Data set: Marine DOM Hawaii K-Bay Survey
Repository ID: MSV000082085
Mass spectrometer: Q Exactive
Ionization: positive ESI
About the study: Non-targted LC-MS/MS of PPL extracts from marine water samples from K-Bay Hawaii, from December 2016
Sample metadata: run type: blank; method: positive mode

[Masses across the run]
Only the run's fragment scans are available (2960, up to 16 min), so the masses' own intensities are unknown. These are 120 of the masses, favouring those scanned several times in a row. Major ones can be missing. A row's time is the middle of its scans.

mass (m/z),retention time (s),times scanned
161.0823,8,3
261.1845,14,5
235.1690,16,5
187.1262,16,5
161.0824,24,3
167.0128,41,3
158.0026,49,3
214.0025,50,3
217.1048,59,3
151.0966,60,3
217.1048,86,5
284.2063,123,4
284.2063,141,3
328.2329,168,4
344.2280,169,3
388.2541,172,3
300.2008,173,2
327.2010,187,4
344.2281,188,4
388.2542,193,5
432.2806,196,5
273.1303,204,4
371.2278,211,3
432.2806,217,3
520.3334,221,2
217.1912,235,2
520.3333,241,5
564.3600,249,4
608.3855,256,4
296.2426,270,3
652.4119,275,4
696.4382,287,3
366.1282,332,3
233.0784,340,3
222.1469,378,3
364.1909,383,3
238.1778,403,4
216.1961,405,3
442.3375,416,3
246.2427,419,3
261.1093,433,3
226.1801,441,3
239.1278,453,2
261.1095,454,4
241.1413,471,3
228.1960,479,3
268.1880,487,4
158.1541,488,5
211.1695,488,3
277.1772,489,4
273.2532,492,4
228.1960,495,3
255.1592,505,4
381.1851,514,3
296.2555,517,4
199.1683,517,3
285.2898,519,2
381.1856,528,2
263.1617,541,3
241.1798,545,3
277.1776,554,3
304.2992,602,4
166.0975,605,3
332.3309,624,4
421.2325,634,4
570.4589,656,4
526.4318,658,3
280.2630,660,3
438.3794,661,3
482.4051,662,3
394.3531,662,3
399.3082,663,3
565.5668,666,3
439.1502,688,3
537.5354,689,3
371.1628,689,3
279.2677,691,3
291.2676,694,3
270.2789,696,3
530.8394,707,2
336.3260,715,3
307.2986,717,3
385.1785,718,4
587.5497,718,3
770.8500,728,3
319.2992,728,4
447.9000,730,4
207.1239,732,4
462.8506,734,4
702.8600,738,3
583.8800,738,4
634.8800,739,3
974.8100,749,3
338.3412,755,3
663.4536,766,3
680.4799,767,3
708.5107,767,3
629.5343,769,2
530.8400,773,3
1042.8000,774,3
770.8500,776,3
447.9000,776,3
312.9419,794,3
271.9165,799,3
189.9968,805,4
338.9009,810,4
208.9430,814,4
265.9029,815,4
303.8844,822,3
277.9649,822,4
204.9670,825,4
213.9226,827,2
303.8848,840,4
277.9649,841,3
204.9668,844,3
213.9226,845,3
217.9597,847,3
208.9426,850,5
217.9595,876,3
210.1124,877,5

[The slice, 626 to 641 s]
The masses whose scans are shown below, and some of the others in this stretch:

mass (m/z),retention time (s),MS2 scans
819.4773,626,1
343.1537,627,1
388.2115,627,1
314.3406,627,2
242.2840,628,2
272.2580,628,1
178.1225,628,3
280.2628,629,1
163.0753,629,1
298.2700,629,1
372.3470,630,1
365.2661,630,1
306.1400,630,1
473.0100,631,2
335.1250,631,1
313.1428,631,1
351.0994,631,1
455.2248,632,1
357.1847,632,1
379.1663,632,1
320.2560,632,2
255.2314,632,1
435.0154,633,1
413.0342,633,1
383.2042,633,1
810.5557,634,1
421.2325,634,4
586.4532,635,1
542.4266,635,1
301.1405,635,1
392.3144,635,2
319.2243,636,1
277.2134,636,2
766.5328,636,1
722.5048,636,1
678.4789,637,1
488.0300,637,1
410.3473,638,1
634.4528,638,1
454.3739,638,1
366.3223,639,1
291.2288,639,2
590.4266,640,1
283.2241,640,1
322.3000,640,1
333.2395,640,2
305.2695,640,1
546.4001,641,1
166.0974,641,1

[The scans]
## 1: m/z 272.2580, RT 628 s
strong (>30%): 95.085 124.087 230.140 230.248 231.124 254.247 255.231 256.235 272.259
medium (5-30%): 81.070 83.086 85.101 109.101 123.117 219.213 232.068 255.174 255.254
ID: [M+H]+ of C16H33NO2; probably Myristoyl Ethanolamide, CCCCCCCCCCCCCC(=O)NCCO or a near isomer. Estimated probability 0.72.
Structure candidates for C16H33NO2 [M+H]+, most likely first: Myristoyl Ethanolamide, CCCCCCCCCCCCCC(=O)NCCO (0.34) | N-(3-hydroxypropyl)tridecanamide, CCCCCCCCCCCCC(=O)NCCCO (0.03) | not listed (0.63)
Peak formulas, by exact mass: m/z 81.070 C6H9+ | m/z 83.086 C6H11+ (loss of C10H23NO2) | m/z 85.101 C6H13+ (loss of C10H21NO2) | m/z 95.085 C7H11+ | m/z 109.101 C8H13+ | m/z 123.117 C9H15+ | m/z 230.248 C14H32NO+ (loss of C2H2O) | m/z 254.247 C16H32NO+ (loss of H2O) | m/z 255.231 C16H31O2+ (loss of NH3) | m/z 272.259 C16H34NO2+ precursor

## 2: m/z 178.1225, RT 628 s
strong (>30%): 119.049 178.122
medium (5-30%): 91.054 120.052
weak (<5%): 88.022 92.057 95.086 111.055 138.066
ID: Ion formula C11H16NO+; adduct and structure open. Estimated probability 0.96.
Peak formulas, by exact mass: m/z 91.054 C7H7+ (loss of C4H9NO) | m/z 119.049 C8H7O+ (loss of C3H9N) | m/z 178.122 C11H16NO+ precursor

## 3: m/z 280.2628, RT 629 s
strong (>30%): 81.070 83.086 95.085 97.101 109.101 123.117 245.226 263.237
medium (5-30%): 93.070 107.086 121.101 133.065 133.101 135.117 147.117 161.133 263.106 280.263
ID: Ion formula C18H34NO+; adduct and structure open. Estimated probability 0.99.
Peak formulas, by exact mass: m/z 81.070 C6H9+ (loss of C12H25NO) | m/z 83.086 C6H11+ (loss of C12H23NO) | m/z 93.070 C7H9+ (loss of C11H25NO) | m/z 95.085 C7H11+ (loss of C11H23NO) | m/z 97.101 C7H13+ (loss of C11H21NO) | m/z 107.086 C8H11+ (loss of C10H23NO) | m/z 109.101 C8H13+ (loss of C10H21NO) | m/z 121.101 C9H13+ (loss of C9H21NO) | m/z 123.117 C9H15+ (loss of C9H19NO) | m/z 133.101 C10H13+ | m/z 135.117 C10H15+ (loss of C8H19NO) | m/z 147.117 C11H15+ | m/z 245.226 C18H29+ (loss of H2O + NH3) | m/z 263.237 C18H31O+ (loss of NH3) | m/z 280.263 C18H34NO+ precursor

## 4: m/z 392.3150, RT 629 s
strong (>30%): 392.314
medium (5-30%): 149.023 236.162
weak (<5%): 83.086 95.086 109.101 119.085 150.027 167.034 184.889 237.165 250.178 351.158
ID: Low-mass fragments fit 119.085 C9H11+, 109.101 C8H13+, 95.086 C7H11+.

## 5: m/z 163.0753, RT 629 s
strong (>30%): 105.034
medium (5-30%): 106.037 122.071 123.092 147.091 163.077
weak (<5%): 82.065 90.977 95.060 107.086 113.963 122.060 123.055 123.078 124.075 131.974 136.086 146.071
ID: Ion formula probably C10H11O2+. Possibly formed in the source. Estimated probability 0.87.
Peak formulas, by exact mass: m/z 105.034 C7H5O+ (loss of C3H6O) | m/z 163.077 C10H11O2+ precursor

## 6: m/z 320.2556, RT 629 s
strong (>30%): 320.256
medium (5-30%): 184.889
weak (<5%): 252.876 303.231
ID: Ion formula C18H35NNaO2+; adduct and structure open. This ion alone may not settle the call.

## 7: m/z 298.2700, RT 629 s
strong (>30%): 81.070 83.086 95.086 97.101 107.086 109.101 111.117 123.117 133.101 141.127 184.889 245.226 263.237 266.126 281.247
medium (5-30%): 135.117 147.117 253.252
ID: Low-mass fragments fit 97.101 C7H13+, 95.086 C7H11+, 83.086 C6H11+, 81.070 C6H9+.

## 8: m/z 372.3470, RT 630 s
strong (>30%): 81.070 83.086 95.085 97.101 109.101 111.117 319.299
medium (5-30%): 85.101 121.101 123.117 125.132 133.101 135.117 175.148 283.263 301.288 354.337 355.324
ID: Ion formula C22H46NO3+; adduct and structure open. Estimated probability 1.00.
Peak formulas, by exact mass: m/z 81.070 C6H9+ | m/z 83.086 C6H11+ | m/z 85.101 C6H13+ | m/z 95.085 C7H11+ | m/z 97.101 C7H13+ | m/z 109.101 C8H13+ | m/z 111.117 C8H15+ | m/z 121.101 C9H13+ | m/z 123.117 C9H15+ | m/z 125.132 C9H17+ | m/z 133.101 C10H13+ | m/z 135.117 C10H15+ | m/z 175.148 C13H19+ | m/z 283.263 C18H35O2+ (loss of C4H11NO) | m/z 301.288 C22H37+ | m/z 319.299 C22H39O+ (loss of 2 H2O + NH3) | m/z 354.337 C22H44NO2+ (loss of H2O)

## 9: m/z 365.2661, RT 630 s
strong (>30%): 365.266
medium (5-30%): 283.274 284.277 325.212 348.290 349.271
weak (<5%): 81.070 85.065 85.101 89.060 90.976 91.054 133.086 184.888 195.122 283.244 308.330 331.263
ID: Low-mass fragments fit 91.054 C7H7+, 89.060 C4H9O2+, 85.101 C6H13+, 81.070 C6H9+. Often a marker: 89.060 (polyethylene glycol unit); isomers are possible.

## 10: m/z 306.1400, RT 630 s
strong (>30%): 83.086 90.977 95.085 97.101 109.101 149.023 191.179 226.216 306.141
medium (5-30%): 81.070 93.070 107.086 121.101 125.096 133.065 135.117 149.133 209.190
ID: Low-mass fragments fit 97.101 C7H13+, 95.085 C7H11+, 93.070 C7H9+, 83.086 C6H11+, 81.070 C6H9+.

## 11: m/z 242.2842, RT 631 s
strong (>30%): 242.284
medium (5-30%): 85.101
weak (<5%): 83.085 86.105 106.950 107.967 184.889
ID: Ion formula C16H36N+; adduct and structure open. Estimated probability 0.99. Likely class: Organonitrogen compounds.
Peak formulas, by exact mass: m/z 85.101 C6H13+ (loss of C10H23N) | m/z 242.284 C16H36N+ precursor

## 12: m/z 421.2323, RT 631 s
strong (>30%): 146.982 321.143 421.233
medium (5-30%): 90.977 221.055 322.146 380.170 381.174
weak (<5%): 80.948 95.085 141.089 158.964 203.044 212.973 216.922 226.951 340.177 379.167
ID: Tentatively Tri(butoxyethyl)phosphate, CCCCOCCOP(=O)(OCCOCCCC)OCCOCCCC (C18H39O7P, [M+Na]+). Estimated probability 0.61. Likely class: Organic phosphoric acids and derivatives.
Structure candidates for C18H39O7P [M+Na]+, most likely first: Tri(butoxyethyl)phosphate, CCCCOCCOP(=O)(OCCOCCCC)OCCOCCCC (0.66) | not listed (0.34)
Peak formulas, by exact mass: m/z 141.089 C6H14NaO2+ | m/z 146.982 C2H5NaO4P+ | m/z 203.044 C6H13NaO4P+ | m/z 221.055 C6H15NaO5P+ | m/z 321.143 C12H27NaO6P+ (loss of C6H12O) | m/z 421.233 C18H39NaO7P+ precursor

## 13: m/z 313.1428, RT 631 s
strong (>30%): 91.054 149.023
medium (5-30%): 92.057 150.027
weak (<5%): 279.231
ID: Benzyl butyl phthalate, CCCCOC(=O)c1ccccc1C(=O)OCc1ccccc1 or a close isomer (C19H20O4, [M+H]+). Estimated probability 0.93. Likely class: Benzene and substituted derivatives.
Peak formulas, by exact mass: m/z 91.054 C7H7+ | m/z 149.023 C8H5O3+ (loss of C11H16O)

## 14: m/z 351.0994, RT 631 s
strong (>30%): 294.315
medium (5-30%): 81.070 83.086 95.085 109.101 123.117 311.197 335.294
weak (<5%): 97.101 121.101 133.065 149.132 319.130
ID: Elutes with scan 13, and the two masses fit one molecule, C19H20O4, as [M+H]+ there and [M+K]+ here. That would make the ion C19H20KO4+.

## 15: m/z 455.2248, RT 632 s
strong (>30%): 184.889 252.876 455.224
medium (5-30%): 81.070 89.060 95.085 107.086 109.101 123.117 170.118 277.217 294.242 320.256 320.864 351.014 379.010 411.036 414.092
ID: Low-mass fragments fit 123.117 C9H15+, 109.101 C8H13+, 107.086 C8H11+, 95.085 C7H11+, 89.060 C4H9O2+, 81.070 C6H9+.

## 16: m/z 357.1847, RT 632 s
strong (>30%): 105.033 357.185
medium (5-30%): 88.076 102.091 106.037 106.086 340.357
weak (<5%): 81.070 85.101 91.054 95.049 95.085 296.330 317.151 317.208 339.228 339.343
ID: Low-mass fragments fit 106.086 C4H12NO2+, 88.076 C4H10NO+. Tentative formulas, best first: C17H29N2O4S+, score 0.13.

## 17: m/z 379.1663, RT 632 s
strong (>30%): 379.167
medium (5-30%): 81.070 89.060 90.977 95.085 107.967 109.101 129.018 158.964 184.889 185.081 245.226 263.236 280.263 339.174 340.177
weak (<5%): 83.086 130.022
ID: Low-mass fragments fit 109.101 C8H13+, 95.085 C7H11+, 89.060 C4H9O2+, 83.086 C6H11+, 81.070 C6H9+. Often a marker: 89.060 (polyethylene glycol unit); isomers are possible.

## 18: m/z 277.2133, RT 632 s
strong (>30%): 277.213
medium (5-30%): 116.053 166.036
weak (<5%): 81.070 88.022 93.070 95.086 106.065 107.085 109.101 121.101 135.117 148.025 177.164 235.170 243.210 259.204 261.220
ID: Ion formula C16H30NaO2+; adduct and structure open. This ion alone may not settle the call.

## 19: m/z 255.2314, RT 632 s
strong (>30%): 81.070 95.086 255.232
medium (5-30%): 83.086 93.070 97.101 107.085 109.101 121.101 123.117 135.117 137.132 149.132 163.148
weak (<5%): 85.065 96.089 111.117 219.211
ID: Appears at about the same time as scan 1, and together they fit one molecule, C16H33NO2, as [M+H]+ there and [M+H-NH3]+ here. That would make the ion C16H31O2+.
Peak formulas, by exact mass: m/z 81.070 C6H9+ (loss of C10H22O2) | m/z 83.086 C6H11+ (loss of C10H20O2) | m/z 85.065 C5H9O+ (loss of C11H22O) | m/z 93.070 C7H9+ | m/z 95.086 C7H11+ (loss of C9H20O2) | m/z 97.101 C7H13+ (loss of C9H18O2) | m/z 107.085 C8H11+ | m/z 109.101 C8H13+ (loss of C8H18O2) | m/z 111.117 C8H15+ (loss of C8H16O2) | m/z 121.101 C9H13+ | m/z 123.117 C9H15+ (loss of C7H16O2) | m/z 135.117 C10H15+ | m/z 137.132 C10H17+ (loss of C6H14O2) | m/z 219.211 C16H27+ (loss of 2 H2O) | m/z 255.232 C16H31O2+ precursor

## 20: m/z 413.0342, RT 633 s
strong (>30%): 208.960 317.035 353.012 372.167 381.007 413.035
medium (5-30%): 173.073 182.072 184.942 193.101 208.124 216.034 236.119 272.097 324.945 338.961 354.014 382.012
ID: Losses from the precursor: CH4O to 381.007, C2H4O2 to 353.012.

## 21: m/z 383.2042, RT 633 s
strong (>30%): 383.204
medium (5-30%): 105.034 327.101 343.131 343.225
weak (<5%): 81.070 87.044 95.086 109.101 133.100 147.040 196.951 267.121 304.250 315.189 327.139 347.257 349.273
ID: Ion formula C18H32NaO7+; adduct and structure open. This scan alone may not settle the call.

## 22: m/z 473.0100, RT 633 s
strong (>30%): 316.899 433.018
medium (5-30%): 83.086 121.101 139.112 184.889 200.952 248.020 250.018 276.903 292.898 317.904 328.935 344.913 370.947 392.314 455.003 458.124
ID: Low-mass fragments fit 121.101 C9H13+, 83.086 C6H11+.

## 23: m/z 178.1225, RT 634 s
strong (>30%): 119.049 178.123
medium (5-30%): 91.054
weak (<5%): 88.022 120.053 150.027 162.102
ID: Ion formula C11H16NO+; adduct and structure open. Estimated probability 0.96.
Peak formulas, by exact mass: m/z 91.054 C7H7+ (loss of C4H9NO) | m/z 119.049 C8H7O+ (loss of C3H9N) | m/z 178.123 C11H16NO+ precursor

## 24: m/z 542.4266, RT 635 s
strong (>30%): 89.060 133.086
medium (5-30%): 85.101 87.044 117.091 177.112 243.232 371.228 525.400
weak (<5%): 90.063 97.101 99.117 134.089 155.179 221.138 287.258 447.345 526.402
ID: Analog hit: Polidocanol | CCCCCCCCCCCCOCCOCCOCCOCCOCCOCCOCCOCCOCCO | [M+NH4]+ | delta -58.0419 | -C3H6O. Formula C27H56O9, [M+NH4]+. The scaffold is a hypothesis.
Peak formulas, by exact mass: m/z 85.101 C6H13+ | m/z 87.044 C4H7O2+ | m/z 89.060 C4H9O2+ | m/z 97.101 C7H13+ | m/z 99.117 C7H15+ | m/z 117.091 C6H13O2+ | m/z 133.086 C6H13O3+ | m/z 155.179 C11H23+ | m/z 177.112 C8H17O4+ | m/z 221.138 C10H21O5+ | m/z 243.232 C15H31O2+ | m/z 371.228 C16H35O9+ (loss of C11H25N) | m/z 525.400 C27H57O9+ (loss of NH3)

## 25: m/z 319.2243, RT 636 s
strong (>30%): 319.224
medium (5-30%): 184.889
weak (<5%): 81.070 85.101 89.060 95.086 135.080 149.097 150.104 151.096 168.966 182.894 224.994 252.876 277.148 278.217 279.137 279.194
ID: Ion formula C18H32NaO3+; adduct and structure open. This ion alone may not settle the call.

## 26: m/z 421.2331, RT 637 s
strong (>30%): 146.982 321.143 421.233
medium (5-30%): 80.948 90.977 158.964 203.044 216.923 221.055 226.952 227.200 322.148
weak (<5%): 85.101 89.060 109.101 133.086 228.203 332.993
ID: Formula C18H39O7P, ion [M+Na]+. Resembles Tri(butoxyethyl)phosphate (CCCCOCCOP(=O)(OCCOCCCC)OCCOCCCC) but not peak for peak; possibly an isomer. (Organic phosphoric acids and derivatives).
Peak formulas, by exact mass: m/z 146.982 C2H5NaO4P+ | m/z 203.044 C6H13NaO4P+ | m/z 221.055 C6H15NaO5P+ | m/z 321.143 C12H27NaO6P+ (loss of C6H12O) | m/z 421.233 C18H39NaO7P+ precursor

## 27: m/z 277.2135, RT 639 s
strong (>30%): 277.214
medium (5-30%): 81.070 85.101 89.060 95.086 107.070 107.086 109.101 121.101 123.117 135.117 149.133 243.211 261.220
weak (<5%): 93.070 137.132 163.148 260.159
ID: Low-mass fragments fit 137.132 C10H17+, 123.117 C9H15+, 109.101 C8H13+, 107.070 C4H11O3+, 95.086 C7H11+, 89.060 C4H9O2+, 85.101 C6H13+, 81.070 C6H9+. Often a marker: 89.060 (polyethylene glycol unit); isomers are possible.

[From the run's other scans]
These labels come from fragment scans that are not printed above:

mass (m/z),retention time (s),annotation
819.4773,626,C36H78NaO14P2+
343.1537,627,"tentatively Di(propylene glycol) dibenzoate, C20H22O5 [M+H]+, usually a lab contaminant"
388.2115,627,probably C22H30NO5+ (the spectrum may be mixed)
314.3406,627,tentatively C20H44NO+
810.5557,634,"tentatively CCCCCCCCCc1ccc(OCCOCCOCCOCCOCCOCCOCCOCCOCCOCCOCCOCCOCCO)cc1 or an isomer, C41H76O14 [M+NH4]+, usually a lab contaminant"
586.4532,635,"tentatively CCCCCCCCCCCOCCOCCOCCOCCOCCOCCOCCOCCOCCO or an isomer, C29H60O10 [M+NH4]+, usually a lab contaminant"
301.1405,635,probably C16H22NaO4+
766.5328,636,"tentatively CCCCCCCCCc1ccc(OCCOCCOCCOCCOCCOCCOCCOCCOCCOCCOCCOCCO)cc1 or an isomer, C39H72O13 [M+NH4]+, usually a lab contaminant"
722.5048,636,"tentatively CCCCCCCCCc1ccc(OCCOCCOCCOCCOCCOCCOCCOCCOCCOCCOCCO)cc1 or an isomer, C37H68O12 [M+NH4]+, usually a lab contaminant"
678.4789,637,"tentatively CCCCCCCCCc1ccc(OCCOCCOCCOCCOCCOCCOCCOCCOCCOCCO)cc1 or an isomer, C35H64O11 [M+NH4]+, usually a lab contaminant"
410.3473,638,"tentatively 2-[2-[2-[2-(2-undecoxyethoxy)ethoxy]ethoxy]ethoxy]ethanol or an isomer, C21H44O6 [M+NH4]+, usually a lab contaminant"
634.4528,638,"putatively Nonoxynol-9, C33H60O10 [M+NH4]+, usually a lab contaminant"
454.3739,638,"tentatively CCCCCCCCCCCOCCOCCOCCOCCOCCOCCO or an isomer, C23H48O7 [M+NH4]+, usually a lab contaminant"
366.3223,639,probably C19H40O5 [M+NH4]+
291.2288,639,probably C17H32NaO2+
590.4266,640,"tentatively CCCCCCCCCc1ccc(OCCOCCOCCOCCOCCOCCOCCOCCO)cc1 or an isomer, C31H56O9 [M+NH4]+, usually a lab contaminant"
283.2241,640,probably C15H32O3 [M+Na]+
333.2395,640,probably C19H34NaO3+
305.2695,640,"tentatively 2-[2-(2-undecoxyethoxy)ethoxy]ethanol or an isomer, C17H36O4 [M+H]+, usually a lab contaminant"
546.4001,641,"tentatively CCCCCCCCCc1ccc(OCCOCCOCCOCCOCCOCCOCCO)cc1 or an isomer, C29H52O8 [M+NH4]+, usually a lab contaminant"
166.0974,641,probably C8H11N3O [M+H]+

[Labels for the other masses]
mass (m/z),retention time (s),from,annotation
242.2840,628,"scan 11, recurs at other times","C16H36N+ (perhaps background, or a peak's tail)"
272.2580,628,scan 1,"likely Myristoyl Ethanolamide or an isomer, C16H33NO2 [M+H]+"
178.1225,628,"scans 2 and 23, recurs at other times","C11H16NO+ (perhaps background, or a peak's tail)"
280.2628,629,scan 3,C18H34NO+
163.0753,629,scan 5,tentatively C10H11O2+
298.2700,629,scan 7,unlabelled
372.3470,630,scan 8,C22H46NO3+
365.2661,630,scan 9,unlabelled
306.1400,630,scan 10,unlabelled
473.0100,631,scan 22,unlabelled
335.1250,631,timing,"probably [M+Na]+ of the molecule that gives 313.1428 (Benzyl butyl phthalate or an isomer), usually a lab contaminant"
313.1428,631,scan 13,"Benzyl butyl phthalate or an isomer, C19H20O4 [M+H]+, usually a lab contaminant"
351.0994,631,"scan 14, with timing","probably [M+K]+ of the molecule that gives 313.1428 (Benzyl butyl phthalate or an isomer), usually a lab contaminant"
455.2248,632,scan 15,unlabelled
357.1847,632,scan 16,unlabelled
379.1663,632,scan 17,unlabelled
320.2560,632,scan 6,probably C18H35NNaO2+
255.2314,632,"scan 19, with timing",probably [M+H-NH3]+ of the molecule that gives 272.2580 (likely Myristoyl Ethanolamide or an isomer)
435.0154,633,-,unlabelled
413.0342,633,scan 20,unlabelled
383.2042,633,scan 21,probably C18H32NaO7+
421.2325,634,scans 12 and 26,"tentatively Tri(butoxyethyl)phosphate, C18H39O7P [M+Na]+, usually a lab contaminant"
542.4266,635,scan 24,probably C27H56O9 [M+NH4]+
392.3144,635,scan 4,unlabelled
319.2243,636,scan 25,probably C18H32NaO3+
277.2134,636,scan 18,probably C16H30NaO2+
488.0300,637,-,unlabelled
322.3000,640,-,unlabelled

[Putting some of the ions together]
- At 628 s, 2 masses probably come from one molecule, likely Myristoyl Ethanolamide or an isomer (C16H33NO2): 272.2580 [M+H]+ and 255.2314 [M+H-NH3]+.
- At 631 s, 3 masses probably come from one molecule, Benzyl butyl phthalate or an isomer (C19H20O4), usually a lab contaminant: 313.1428 [M+H]+, 335.1250 [M+Na]+ and 351.0994 [M+K]+.